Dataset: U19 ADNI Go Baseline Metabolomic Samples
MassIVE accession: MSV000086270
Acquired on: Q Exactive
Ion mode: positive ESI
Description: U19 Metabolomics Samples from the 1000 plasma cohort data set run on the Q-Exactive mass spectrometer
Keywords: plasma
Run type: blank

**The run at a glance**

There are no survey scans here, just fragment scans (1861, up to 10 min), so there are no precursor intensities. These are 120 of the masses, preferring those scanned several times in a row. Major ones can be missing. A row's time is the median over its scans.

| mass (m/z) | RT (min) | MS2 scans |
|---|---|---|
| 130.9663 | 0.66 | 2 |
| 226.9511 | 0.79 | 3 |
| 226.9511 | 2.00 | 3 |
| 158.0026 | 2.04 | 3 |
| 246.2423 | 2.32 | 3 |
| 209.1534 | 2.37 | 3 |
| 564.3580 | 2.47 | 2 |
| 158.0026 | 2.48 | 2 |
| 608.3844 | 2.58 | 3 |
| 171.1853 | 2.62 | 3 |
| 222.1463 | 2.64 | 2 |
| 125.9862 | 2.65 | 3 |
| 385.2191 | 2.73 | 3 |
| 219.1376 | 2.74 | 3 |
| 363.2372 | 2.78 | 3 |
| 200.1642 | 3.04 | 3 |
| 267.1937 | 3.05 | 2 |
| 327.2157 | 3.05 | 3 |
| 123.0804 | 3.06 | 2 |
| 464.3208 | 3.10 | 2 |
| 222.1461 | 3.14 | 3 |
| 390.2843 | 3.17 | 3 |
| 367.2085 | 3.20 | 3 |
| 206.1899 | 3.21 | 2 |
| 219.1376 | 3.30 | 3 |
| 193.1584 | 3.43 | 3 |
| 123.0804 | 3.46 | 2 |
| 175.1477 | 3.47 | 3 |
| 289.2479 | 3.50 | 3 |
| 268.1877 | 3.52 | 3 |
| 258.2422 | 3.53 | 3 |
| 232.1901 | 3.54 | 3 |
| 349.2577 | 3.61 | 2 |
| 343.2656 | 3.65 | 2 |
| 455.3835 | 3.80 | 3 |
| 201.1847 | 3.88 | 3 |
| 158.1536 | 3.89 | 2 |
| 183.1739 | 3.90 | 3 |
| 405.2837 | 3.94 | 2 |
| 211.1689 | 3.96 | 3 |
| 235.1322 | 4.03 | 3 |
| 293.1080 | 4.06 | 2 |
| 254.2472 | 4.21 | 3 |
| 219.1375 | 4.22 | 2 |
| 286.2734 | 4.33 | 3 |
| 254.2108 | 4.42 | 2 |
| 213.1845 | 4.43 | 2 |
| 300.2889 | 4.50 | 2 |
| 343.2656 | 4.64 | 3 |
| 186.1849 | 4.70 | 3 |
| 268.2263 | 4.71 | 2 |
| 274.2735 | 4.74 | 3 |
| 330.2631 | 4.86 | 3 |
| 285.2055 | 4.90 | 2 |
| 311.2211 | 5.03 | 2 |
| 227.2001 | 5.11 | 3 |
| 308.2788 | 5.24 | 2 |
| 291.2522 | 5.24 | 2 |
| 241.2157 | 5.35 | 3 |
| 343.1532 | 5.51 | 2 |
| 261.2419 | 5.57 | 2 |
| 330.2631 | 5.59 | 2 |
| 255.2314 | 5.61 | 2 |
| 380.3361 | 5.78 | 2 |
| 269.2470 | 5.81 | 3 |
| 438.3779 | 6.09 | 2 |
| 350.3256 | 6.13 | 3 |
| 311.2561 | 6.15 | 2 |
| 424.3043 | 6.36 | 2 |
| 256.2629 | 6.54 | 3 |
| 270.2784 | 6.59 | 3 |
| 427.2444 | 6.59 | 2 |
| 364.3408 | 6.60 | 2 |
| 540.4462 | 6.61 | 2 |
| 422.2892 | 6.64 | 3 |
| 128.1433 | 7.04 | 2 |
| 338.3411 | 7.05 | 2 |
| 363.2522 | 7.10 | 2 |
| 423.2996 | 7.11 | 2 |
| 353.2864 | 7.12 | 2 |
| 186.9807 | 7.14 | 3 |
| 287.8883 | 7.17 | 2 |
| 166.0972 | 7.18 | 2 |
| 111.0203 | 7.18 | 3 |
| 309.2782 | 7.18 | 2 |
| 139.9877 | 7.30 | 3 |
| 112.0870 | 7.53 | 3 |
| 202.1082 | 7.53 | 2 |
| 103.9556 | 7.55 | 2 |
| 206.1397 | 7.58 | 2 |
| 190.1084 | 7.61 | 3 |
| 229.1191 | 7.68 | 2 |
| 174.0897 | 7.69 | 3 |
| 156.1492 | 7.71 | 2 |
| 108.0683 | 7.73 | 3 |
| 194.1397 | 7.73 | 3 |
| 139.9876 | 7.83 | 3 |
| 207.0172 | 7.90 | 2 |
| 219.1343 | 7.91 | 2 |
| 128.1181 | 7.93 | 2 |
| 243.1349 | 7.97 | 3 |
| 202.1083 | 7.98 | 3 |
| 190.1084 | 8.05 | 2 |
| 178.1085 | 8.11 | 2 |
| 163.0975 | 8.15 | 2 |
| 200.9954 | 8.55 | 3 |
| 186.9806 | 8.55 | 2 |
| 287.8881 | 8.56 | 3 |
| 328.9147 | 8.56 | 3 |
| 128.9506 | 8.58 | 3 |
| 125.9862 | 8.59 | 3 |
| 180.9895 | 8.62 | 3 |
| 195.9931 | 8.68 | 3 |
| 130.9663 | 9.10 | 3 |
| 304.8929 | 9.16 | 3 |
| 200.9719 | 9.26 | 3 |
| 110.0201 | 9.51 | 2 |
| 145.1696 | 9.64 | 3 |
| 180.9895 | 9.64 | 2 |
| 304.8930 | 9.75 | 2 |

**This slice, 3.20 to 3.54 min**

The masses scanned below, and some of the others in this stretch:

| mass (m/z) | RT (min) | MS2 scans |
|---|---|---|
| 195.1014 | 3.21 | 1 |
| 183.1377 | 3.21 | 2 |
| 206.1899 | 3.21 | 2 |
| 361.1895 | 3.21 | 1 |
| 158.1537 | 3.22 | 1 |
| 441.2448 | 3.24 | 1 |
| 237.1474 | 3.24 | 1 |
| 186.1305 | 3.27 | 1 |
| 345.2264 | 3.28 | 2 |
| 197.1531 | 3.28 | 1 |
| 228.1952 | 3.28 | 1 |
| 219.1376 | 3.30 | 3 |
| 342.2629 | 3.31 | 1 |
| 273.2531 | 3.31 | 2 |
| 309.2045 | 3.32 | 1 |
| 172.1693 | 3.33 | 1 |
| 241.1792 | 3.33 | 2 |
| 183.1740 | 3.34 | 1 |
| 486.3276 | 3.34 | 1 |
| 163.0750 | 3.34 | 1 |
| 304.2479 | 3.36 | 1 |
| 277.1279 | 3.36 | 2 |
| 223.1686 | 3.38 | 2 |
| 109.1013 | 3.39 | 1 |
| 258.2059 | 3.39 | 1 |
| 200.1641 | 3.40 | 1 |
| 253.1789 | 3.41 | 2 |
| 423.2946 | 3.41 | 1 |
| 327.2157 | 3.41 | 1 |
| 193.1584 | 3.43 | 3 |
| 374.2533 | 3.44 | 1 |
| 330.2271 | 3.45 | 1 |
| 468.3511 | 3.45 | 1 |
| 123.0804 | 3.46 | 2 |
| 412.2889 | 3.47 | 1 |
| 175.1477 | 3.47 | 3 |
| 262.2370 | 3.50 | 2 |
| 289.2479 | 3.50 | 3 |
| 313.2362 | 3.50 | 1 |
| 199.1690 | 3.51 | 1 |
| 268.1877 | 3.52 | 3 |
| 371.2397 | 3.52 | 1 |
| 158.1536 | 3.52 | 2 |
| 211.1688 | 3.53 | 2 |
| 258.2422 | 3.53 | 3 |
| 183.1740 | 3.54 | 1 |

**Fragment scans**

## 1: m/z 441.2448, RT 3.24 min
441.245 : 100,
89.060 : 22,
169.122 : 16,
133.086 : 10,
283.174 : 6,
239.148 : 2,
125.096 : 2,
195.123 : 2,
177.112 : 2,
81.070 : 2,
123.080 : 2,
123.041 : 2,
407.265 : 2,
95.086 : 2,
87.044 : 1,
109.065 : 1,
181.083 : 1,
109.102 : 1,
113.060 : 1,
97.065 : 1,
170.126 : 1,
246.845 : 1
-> Candidate ion formulas, none certain: C21H38NaO8+, score 0.24. Fragments with one fitting formula: 169.122 C10H17O2+, 133.086 C6H13O3+, 125.096 C8H13O+, 123.080 C8H11O+, 113.060 C6H9O2+, 109.102 C8H13+, 109.065 C7H9O+, 97.065 C6H9O+, 95.086 C7H11+, 89.060 C4H9O2+, 87.044 C4H7O2+, 81.070 C6H9+. Possible markers: 133.086 (polyethylene glycol unit), 89.060 (polyethylene glycol unit).

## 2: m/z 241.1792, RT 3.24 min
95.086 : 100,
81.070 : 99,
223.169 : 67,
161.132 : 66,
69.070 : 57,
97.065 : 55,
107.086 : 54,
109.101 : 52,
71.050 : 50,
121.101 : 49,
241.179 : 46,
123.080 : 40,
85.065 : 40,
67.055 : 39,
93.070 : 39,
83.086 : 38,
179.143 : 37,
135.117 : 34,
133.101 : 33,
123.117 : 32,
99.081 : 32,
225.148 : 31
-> The ion is C14H25O3+. Estimated probability 0.98.
Fragment ions: 67.055: C5H7+; 69.070: C5H9+; 71.050: C4H7O+; 81.070: C6H9+; 83.086: C6H11+; 85.065: C5H9O+; 93.070: C7H9+; 95.086: C7H11+; 97.065: C6H9O+; 99.081: C6H11O+; 107.086: C8H11+; 109.101: C8H13+; 123.080: C8H11O+; 161.132: C12H17+; 179.143: C12H19O+ loss of C2H6O2; 223.169: C14H23O2+ loss of H2O; 225.148: C13H21O3+ loss of CH4; 241.179: C14H25O3+ (precursor)

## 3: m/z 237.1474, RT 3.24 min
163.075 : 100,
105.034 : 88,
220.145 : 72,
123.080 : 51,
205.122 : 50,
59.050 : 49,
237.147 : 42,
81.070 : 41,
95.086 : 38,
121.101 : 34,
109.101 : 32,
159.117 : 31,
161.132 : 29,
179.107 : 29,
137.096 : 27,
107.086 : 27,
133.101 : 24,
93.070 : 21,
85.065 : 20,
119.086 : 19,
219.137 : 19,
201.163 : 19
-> The ion is C14H21O3+. Another ion of the same compound would help confirm this. Estimated probability 0.97.
Fragment ions: 59.050: C3H7O+; 81.070: C6H9+; 85.065: C5H9O+; 93.070: C7H9+; 95.086: C7H11+; 105.034: C7H5O+; 107.086: C8H11+; 109.101: C8H13+; 119.086: C9H11+; 123.080: C8H11O+; 133.101: C10H13+; 137.096: C9H13O+; 159.117: C12H15+ loss of C2H6O3; 161.132: C12H17+ loss of C2H4O3; 163.075: C10H11O2+ loss of C4H10O; 179.107: C11H15O2+ loss of C3H6O; 205.122: C13H17O2+ loss of CH4O; 219.137: C14H19O2+ loss of H2O; 220.145: C14H20O2+•; 237.147: C14H21O3+ (precursor)

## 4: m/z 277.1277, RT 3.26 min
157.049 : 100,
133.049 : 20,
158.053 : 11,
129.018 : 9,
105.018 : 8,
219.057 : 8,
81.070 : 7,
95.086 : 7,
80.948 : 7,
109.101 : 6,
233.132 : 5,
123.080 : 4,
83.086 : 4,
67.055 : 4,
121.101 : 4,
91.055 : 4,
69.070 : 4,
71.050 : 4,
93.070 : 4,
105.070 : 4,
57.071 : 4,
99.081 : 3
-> Best structure, with high confidence: Triethyl citrate, CCOC(=O)CC(O)(CC(=O)OCC)C(=O)OCC (C12H20O7, [M+H]+). Estimated probability 0.90. Class: Carboxylic acids and derivatives.
Fragment ions: 81.070: C6H9+; 83.086: C6H11+; 95.086: C7H11+; 105.018: C3H5O4+; 109.101: C8H13+; 123.080: C8H11O+; 129.018: C5H5O4+; 133.049: C5H9O4+; 157.049: C7H9O4+
Ranked candidates for C12H20O7 [M+H]+: 0.90 Triethyl citrate, CCOC(=O)CC(O)(CC(=O)OCC)C(=O)OCC; 0.10 something else

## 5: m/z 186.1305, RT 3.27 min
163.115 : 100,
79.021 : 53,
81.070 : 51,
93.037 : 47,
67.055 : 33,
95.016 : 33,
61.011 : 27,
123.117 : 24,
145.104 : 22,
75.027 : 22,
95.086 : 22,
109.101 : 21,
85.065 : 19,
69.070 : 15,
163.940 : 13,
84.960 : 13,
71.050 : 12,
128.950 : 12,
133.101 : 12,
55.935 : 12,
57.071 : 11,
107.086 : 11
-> Fragments with one fitting formula: 109.101 C8H13+, 95.086 C7H11+, 81.070 C6H9+, 69.070 C5H9+.

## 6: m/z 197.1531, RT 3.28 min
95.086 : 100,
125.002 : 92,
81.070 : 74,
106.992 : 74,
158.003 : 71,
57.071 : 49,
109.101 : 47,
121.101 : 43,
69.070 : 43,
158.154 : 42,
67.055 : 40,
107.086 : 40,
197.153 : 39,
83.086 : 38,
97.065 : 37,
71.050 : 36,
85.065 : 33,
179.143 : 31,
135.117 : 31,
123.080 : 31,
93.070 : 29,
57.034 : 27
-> The ion is C12H21O2+. Estimated probability 1.00.
Fragment ions: 57.034: C3H5O+; 57.071: C4H9+; 67.055: C5H7+; 69.070: C5H9+; 71.050: C4H7O+; 81.070: C6H9+; 83.086: C6H11+; 85.065: C5H9O+; 93.070: C7H9+; 95.086: C7H11+; 97.065: C6H9O+; 107.086: C8H11+ loss of C4H10O2; 109.101: C8H13+ loss of C4H8O2; 123.080: C8H11O+ loss of C4H10O; 179.143: C12H19O+ loss of H2O; 197.153: C12H21O2+ (precursor)

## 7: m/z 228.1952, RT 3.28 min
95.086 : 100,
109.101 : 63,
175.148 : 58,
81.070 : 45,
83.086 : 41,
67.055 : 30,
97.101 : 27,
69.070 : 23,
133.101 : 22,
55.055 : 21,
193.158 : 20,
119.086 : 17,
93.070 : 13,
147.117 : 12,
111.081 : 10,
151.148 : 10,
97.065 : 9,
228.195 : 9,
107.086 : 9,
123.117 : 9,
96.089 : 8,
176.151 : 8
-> The ion is C13H26NO2+. Estimated probability 1.00. Class: Fatty Acyls.
Fragment ions: 55.055: C4H7+; 67.055: C5H7+; 69.070: C5H9+; 81.070: C6H9+; 83.086: C6H11+; 93.070: C7H9+; 95.086: C7H11+; 97.065: C6H9O+; 97.101: C7H13+; 107.086: C8H11+; 109.101: C8H13+; 111.081: C7H11O+; 119.086: C9H11+; 133.101: C10H13+; 147.117: C11H15+; 151.148: C11H19+ loss of C2H7NO2; 175.148: C13H19+ loss of 2 H2O + NH3; 193.158: C13H21O+ loss of H2O + NH3; 228.195: C13H26NO2+ (precursor)

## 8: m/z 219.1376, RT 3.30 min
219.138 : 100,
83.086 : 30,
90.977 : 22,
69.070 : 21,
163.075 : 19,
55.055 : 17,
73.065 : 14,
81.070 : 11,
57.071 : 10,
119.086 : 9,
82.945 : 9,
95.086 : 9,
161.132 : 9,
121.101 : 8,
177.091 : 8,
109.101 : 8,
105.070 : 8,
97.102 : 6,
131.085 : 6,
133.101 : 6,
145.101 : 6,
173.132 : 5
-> The ion is C14H19O2+. Estimated probability 0.99.
Fragment ions: 55.055: C4H7+; 57.071: C4H9+; 69.070: C5H9+; 73.065: C4H9O+; 81.070: C6H9+; 83.086: C6H11+; 95.086: C7H11+; 97.102: C7H13+; 105.070: C8H9+; 109.101: C8H13+; 119.086: C9H11+; 131.085: C10H11+ loss of C4H8O2; 133.101: C10H13+ loss of C4H6O2; 145.101: C11H13+ loss of C3H6O2; 161.132: C12H17+ loss of C2H2O2; 163.075: C10H11O2+ loss of C4H8; 173.132: C13H17+ loss of CH2O2; 177.091: C11H13O2+ loss of C3H6; 219.138: C14H19O2+ (precursor)

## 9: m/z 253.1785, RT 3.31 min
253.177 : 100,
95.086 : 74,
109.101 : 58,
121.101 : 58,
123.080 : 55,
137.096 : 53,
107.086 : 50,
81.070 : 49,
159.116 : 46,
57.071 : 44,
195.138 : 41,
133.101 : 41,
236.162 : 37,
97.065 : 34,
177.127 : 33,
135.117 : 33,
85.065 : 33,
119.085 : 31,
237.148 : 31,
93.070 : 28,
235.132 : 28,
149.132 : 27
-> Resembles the [M+H]+ spectrum of b-Caryophyllene oxide (C=C1CCC2OC2(C)CCC2C1CC2(C)C, m/z 221.1900); the precursor differs by +O2. Likely C15H24O3, observed as [M+H]+. The link is tentative.
Fragment ions: 57.071: C4H9+; 81.070: C6H9+; 85.065: C5H9O+; 93.070: C7H9+; 95.086: C7H11+; 97.065: C6H9O+; 107.086: C8H11+; 109.101: C8H13+; 119.085: C9H11+; 123.080: C8H11O+; 133.101: C10H13+; 137.096: C9H13O+; 149.132: C11H17+; 159.116: C12H15+; 195.138: C12H19O2+ loss of C3H6O; 253.177: C15H25O3+ (precursor)

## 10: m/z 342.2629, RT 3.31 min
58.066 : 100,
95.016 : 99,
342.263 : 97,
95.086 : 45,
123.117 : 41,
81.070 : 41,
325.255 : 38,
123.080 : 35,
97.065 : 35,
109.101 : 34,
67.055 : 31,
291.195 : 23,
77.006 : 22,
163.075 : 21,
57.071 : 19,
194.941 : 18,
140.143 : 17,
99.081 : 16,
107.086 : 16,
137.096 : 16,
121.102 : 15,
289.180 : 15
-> The ion is C19H36NO4+. Estimated probability 0.97.
Fragment ions: 57.071: C4H9+; 67.055: C5H7+; 81.070: C6H9+; 95.086: C7H11+; 97.065: C6H9O+; 99.081: C6H11O+; 107.086: C8H11+; 109.101: C8H13+; 123.080: C8H11O+; 137.096: C9H13O+; 163.075: C10H11O2+; 342.263: C19H36NO4+ (precursor)

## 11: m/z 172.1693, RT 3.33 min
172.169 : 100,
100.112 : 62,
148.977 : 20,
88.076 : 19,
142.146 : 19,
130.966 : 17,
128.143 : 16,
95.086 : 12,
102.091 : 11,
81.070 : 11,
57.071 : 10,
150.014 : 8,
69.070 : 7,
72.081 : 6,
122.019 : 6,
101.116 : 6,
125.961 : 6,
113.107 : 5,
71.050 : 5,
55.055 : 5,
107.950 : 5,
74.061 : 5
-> C10H22NO+; most likely C10H21NO as [M+H]+. No structure assigned. Estimated probability 0.93.
Fragment ions: 55.055: C4H7+; 57.071: C4H9+; 69.070: C5H9+; 71.050: C4H7O+; 72.081: C4H10N+; 74.061: C3H8NO+ loss of C7H14; 81.070: C6H9+; 88.076: C4H10NO+ loss of C6H12; 95.086: C7H11+; 100.112: C6H14N+ loss of C4H8O; 102.091: C5H12NO+ loss of C5H10; 128.143: C8H18N+ loss of C2H4O; 172.169: C10H22NO+ (precursor)
Ranked candidates for C10H21NO [M+H]+: 0.08 N,N-Dimethyloctanamide, CCCCCCCC(=O)N(C)C; 0.05 N-pentylpentanamide, CCCCCNC(=O)CCCC; 0.05 Decanamide, CCCCCCCCCC(N)=O; 0.82 something else

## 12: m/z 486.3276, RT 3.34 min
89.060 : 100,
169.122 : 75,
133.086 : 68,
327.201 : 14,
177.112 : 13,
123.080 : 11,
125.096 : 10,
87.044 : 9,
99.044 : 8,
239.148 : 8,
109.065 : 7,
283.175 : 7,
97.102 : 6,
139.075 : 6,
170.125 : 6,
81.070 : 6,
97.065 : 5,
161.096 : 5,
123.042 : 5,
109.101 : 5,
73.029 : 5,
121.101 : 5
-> C22H48NO10+; most likely C22H44O10 as [M+NH4]+. No structure assigned. Estimated probability 0.94. Class: Fatty Acyls.
Fragment ions: 73.029: C3H5O2+; 81.070: C6H9+; 87.044: C4H7O2+; 89.060: C4H9O2+; 97.065: C6H9O+; 97.102: C7H13+; 99.044: C5H7O2+; 109.065: C7H9O+; 109.101: C8H13+; 123.080: C8H11O+; 125.096: C8H13O+; 133.086: C6H13O3+; 139.075: C8H11O2+; 161.096: C11H13O+; 169.122: C10H17O2+; 177.112: C8H17O4+; 239.148: C10H23O6+; 283.175: C12H27O7+; 327.201: C14H31O8+

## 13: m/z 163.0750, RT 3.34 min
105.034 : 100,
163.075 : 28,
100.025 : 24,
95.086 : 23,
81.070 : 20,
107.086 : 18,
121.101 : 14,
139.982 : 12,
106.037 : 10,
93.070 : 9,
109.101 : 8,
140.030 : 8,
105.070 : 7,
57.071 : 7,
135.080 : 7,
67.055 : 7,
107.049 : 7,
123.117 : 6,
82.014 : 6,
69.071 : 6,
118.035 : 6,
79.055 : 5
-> C10H11O2+; most likely C10H10O2 as [M+H]+. No structure assigned. Estimated probability 1.00.
Fragment ions: 67.055: C5H7+ loss of C5H4O2; 79.055: C6H7+ loss of C4H4O2; 81.070: C6H9+ loss of C4H2O2; 93.070: C7H9+ loss of C3H2O2; 105.034: C7H5O+ loss of C3H6O; 105.070: C8H9+ loss of C2H2O2; 107.049: C7H7O+ loss of C3H4O; 107.086: C8H11+ loss of C2O2; 135.080: C9H11O+ loss of CO; 163.075: C10H11O2+ (precursor)
Ranked candidates for C10H10O2 [M+H]+: 0.29 Allyl benzoate, C=CCOC(=O)c1ccccc1; 0.06 2-methoxycinnamaldehyde, COc1ccccc1C=CC=O; 0.04 bicyclo[2.2.2]octa-2,5-diene-2,3-dicarbaldehyde, O=CC1=C(C=O)C2C=CC1CC2; 0.61 something else

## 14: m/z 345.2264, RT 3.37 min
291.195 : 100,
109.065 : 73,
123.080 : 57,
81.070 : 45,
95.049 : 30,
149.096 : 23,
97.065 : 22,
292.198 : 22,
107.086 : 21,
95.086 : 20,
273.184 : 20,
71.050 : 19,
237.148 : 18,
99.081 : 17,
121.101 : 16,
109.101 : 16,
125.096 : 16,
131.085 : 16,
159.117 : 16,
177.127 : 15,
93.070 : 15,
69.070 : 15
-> C18H33O6+; most likely C18H32O6 as [M+H]+. No structure assigned. Estimated probability 0.95.
Fragment ions: 69.070: C5H9+; 71.050: C4H7O+; 81.070: C6H9+; 93.070: C7H9+; 95.049: C6H7O+; 95.086: C7H11+; 97.065: C6H9O+; 99.081: C6H11O+; 107.086: C8H11+; 109.065: C7H9O+; 109.101: C8H13+; 123.080: C8H11O+; 125.096: C8H13O+; 131.085: C10H11+; 149.096: C10H13O+; 159.117: C12H15+; 177.127: C12H17O+; 273.184: C18H25O2+; 291.195: C18H27O3+ loss of 3 H2O
Ranked candidates for C18H32O6 [M+H]+: 0.08 delta14-9-PhytoF, CCC(O)C=CC(O)C1CC(O)C(CCCCCCCC(=O)O)O1; 0.05 FA 18:2+4O, CCC(O)C1CC(O)C(C=CC(O)CCCCCCCC(=O)O)O1; 0.04 delta14-10-PhytoF, CCC(O)C=CC1OC(C(O)CCCCCCCC(=O)O)CC1O; 0.83 something else

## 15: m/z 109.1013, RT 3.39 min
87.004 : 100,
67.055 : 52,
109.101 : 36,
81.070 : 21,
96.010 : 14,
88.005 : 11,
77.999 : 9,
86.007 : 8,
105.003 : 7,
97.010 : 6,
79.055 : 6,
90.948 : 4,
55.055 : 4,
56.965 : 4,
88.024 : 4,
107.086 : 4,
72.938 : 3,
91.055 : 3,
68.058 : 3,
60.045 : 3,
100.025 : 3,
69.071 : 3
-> The ion is C8H13+. This scan alone may not settle the call.

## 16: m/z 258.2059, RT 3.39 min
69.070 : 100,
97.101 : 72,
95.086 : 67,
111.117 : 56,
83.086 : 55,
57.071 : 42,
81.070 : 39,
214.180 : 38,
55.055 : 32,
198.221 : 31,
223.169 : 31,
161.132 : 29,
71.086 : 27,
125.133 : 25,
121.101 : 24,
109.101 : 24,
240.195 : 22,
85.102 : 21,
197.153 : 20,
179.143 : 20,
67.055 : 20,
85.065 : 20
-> The ion is C14H28NO3+. Estimated probability 1.00.
Fragment ions: 55.055: C4H7+; 57.071: C4H9+; 67.055: C5H7+; 69.070: C5H9+; 71.086: C5H11+; 81.070: C6H9+; 83.086: C6H11+; 85.065: C5H9O+; 85.102: C6H13+; 95.086: C7H11+; 97.101: C7H13+; 109.101: C8H13+; 111.117: C8H15+; 125.133: C9H17+; 161.132: C12H17+; 179.143: C12H19O+; 197.153: C12H21O2+ loss of C2H7NO; 214.180: C12H24NO2+ loss of C2H4O; 223.169: C14H23O2+ loss of H2O + NH3; 240.195: C14H26NO2+ loss of H2O

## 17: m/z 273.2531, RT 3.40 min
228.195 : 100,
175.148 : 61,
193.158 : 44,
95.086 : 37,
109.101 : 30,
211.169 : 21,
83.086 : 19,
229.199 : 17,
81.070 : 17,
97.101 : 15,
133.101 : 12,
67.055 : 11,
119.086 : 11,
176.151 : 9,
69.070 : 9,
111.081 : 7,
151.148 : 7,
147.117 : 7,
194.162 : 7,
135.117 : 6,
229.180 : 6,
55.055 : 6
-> Mass differences fit C2H7N to 228.195. Fragments with one fitting formula: 151.148 C11H19+, 97.101 C7H13+, 83.086 C6H11+.

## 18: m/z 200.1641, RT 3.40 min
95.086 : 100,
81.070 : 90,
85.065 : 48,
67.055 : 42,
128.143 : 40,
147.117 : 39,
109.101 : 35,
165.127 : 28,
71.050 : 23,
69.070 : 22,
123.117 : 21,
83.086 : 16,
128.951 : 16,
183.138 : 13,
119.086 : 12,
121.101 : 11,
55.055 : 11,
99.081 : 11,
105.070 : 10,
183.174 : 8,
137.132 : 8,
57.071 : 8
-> The ion is C11H22NO2+. Estimated probability 0.96.
Fragment ions: 55.055: C4H7+; 57.071: C4H9+; 67.055: C5H7+; 69.070: C5H9+; 71.050: C4H7O+; 81.070: C6H9+; 83.086: C6H11+; 85.065: C5H9O+; 95.086: C7H11+; 99.081: C6H11O+; 105.070: C8H9+; 109.101: C8H13+ loss of C3H9NO2; 119.086: C9H11+; 137.132: C10H17+ loss of CH5NO2; 147.117: C11H15+ loss of 2 H2O + NH3; 165.127: C11H17O+ loss of H2O + NH3; 183.138: C11H19O2+ loss of NH3

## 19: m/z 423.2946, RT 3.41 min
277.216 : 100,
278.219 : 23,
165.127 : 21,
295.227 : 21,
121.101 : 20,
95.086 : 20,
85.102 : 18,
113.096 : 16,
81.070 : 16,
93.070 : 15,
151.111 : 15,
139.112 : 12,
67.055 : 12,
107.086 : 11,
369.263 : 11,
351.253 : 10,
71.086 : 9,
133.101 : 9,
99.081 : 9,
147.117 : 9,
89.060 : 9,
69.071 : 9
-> Fragments with one fitting formula: 165.127 C11H17O+, 147.117 C11H15+, 139.112 C9H15O+, 133.101 C10H13+, 113.096 C7H13O+, 107.086 C8H11+, 99.081 C6H11O+, 95.086 C7H11+, 93.070 C7H9+, 89.060 C4H9O2+, 85.102 C6H13+, 81.070 C6H9+, 71.086 C5H11+, 67.055 C5H7+.

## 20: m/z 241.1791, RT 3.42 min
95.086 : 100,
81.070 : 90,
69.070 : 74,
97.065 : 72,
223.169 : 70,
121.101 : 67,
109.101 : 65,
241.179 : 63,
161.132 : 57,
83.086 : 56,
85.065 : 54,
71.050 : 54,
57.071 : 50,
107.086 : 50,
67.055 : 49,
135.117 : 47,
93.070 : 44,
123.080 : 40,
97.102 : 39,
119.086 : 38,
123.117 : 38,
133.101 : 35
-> The ion is C14H25O3+. Estimated probability 1.00.
Fragment ions: 57.071: C4H9+; 67.055: C5H7+; 69.070: C5H9+; 71.050: C4H7O+; 81.070: C6H9+; 83.086: C6H11+; 85.065: C5H9O+; 93.070: C7H9+; 95.086: C7H11+; 97.065: C6H9O+; 97.102: C7H13+; 107.086: C8H11+; 109.101: C8H13+; 119.086: C9H11+; 123.080: C8H11O+; 161.132: C12H17+; 223.169: C14H23O2+ loss of H2O; 241.179: C14H25O3+ (precursor)
Ranked candidates for C14H26O4 [M+H-H2O]+: 0.17 Tetradecanedioic acid, O=C(O)CCCCCCCCCCCCC(=O)O; 0.83 something else

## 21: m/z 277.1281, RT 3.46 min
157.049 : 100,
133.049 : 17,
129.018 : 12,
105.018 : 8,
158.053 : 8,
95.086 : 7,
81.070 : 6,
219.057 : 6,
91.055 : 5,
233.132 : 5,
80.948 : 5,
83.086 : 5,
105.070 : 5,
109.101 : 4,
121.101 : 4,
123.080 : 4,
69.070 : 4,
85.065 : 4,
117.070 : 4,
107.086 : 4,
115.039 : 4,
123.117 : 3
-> Likely Triethyl citrate, CCOC(=O)CC(O)(CC(=O)OCC)C(=O)OCC (C12H20O7, [M+H]+). Estimated probability 0.88. Class: Carboxylic acids and derivatives.
Fragment ions: 81.070: C6H9+; 83.086: C6H11+; 91.055: C7H7+; 95.086: C7H11+; 105.018: C3H5O4+; 105.070: C8H9+; 109.101: C8H13+; 123.080: C8H11O+; 129.018: C5H5O4+; 133.049: C5H9O4+; 157.049: C7H9O4+
Ranked candidates for C12H20O7 [M+H]+: 0.88 Triethyl citrate, CCOC(=O)CC(O)(CC(=O)OCC)C(=O)OCC; 0.12 something else

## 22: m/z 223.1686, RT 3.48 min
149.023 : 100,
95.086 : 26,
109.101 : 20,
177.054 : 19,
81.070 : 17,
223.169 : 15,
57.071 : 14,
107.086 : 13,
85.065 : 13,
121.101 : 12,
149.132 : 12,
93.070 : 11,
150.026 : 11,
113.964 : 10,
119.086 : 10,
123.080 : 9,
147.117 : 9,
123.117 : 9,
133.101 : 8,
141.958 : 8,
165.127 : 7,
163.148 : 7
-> The ion is C14H23O2+.

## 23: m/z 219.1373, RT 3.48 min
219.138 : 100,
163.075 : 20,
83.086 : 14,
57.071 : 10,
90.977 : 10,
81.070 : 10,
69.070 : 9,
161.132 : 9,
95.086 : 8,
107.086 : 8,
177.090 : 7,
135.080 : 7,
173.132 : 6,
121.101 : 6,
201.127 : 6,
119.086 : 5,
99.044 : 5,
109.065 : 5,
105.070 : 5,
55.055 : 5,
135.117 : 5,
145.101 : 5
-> The ion is C14H19O2+. Estimated probability 0.99.
Fragment ions: 55.055: C4H7+; 57.071: C4H9+; 69.070: C5H9+; 81.070: C6H9+; 83.086: C6H11+; 95.086: C7H11+; 99.044: C5H7O2+; 105.070: C8H9+; 107.086: C8H11+; 109.065: C7H9O+; 119.086: C9H11+; 135.080: C9H11O+ loss of C5H8O; 145.101: C11H13+ loss of C3H6O2; 161.132: C12H17+ loss of C2H2O2; 163.075: C10H11O2+ loss of C4H8; 173.132: C13H17+ loss of CH2O2; 177.090: C11H13O2+ loss of C3H6; 201.127: C14H17O+ loss of H2O; 219.138: C14H19O2+ (precursor)

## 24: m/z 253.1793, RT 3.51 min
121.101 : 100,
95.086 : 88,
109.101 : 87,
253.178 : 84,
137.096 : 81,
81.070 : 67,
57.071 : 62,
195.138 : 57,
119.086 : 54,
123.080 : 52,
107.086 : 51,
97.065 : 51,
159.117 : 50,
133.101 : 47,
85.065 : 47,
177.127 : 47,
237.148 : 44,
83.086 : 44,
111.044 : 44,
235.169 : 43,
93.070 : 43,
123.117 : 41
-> Level 3: related to the [M+H]+ ion of b-Caryophyllene oxide, C=C1CCC2OC2(C)CCC2C1CC2(C)C, with +O2 (+31.9898 Da). Ion C15H25O3+, neutral C15H24O3. The formula is firmer than the structure.
Fragment ions: 57.071: C4H9+; 81.070: C6H9+; 83.086: C6H11+; 85.065: C5H9O+; 93.070: C7H9+; 95.086: C7H11+; 97.065: C6H9O+; 107.086: C8H11+; 109.101: C8H13+; 111.044: C6H7O2+; 119.086: C9H11+; 123.080: C8H11O+; 133.101: C10H13+; 137.096: C9H13O+; 159.117: C12H15+; 195.138: C12H19O2+ loss of C3H6O; 235.169: C15H23O2+ loss of H2O; 253.178: C15H25O3+ (precursor)

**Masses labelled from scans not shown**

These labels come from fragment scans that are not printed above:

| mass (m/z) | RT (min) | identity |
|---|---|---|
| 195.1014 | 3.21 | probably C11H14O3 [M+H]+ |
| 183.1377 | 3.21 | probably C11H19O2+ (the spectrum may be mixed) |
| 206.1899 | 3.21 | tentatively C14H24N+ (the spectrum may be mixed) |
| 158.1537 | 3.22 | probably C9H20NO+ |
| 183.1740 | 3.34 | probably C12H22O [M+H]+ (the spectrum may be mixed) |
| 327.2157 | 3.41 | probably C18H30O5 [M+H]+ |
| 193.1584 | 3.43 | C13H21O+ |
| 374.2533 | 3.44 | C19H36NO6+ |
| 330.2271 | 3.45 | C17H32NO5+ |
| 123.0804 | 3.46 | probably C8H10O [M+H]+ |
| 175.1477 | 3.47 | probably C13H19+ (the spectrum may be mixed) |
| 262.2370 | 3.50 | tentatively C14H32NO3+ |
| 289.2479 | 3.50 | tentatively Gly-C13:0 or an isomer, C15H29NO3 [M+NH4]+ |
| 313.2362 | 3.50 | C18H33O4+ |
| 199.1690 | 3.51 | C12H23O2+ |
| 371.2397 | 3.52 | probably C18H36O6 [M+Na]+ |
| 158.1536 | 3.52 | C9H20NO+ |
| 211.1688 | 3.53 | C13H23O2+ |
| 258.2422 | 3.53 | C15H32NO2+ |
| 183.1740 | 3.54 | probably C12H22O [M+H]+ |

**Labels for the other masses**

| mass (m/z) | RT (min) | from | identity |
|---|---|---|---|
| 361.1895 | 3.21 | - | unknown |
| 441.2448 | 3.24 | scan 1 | unknown |
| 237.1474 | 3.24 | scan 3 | probably C14H21O3+ |
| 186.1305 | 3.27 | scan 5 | unknown |
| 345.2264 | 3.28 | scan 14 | probably C18H32O6 [M+H]+ |
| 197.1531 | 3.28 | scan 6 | C12H21O2+ |
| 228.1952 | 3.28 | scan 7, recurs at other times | C13H26NO2+ (perhaps background, or a peak's tail) |
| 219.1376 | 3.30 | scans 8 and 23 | C14H19O2+ |
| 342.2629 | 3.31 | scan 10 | C19H36NO4+ |
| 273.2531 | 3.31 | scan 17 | unknown |
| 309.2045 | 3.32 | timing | probably [M+H-2H2O]+ of the molecule that gives 345.2264 (C18H32O6) |
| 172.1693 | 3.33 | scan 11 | probably C10H21NO [M+H]+ |
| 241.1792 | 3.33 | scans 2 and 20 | C14H25O3+ |
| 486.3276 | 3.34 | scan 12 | probably C22H44O10 [M+NH4]+ |
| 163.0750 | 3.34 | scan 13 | probably C10H10O2 [M+H]+ |
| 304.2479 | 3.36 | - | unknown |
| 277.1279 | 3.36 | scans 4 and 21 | Triethyl citrate, C12H20O7 [M+H]+, usually a lab contaminant |
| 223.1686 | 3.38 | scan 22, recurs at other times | probably C14H23O2+ (perhaps background, or a peak's tail) |
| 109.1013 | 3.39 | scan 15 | probably C8H13+ |
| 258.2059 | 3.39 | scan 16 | C14H28NO3+ |
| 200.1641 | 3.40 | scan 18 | C11H22NO2+ |
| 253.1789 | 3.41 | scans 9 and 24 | probably C15H24O3 [M+H]+ |
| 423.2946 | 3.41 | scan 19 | unknown |
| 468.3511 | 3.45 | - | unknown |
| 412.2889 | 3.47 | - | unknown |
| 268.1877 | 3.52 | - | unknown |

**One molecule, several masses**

- At 3.28 min, 2 masses probably come from one molecule, C18H32O6: 345.2264 [M+H]+ and 309.2045 [M+H-2H2O]+.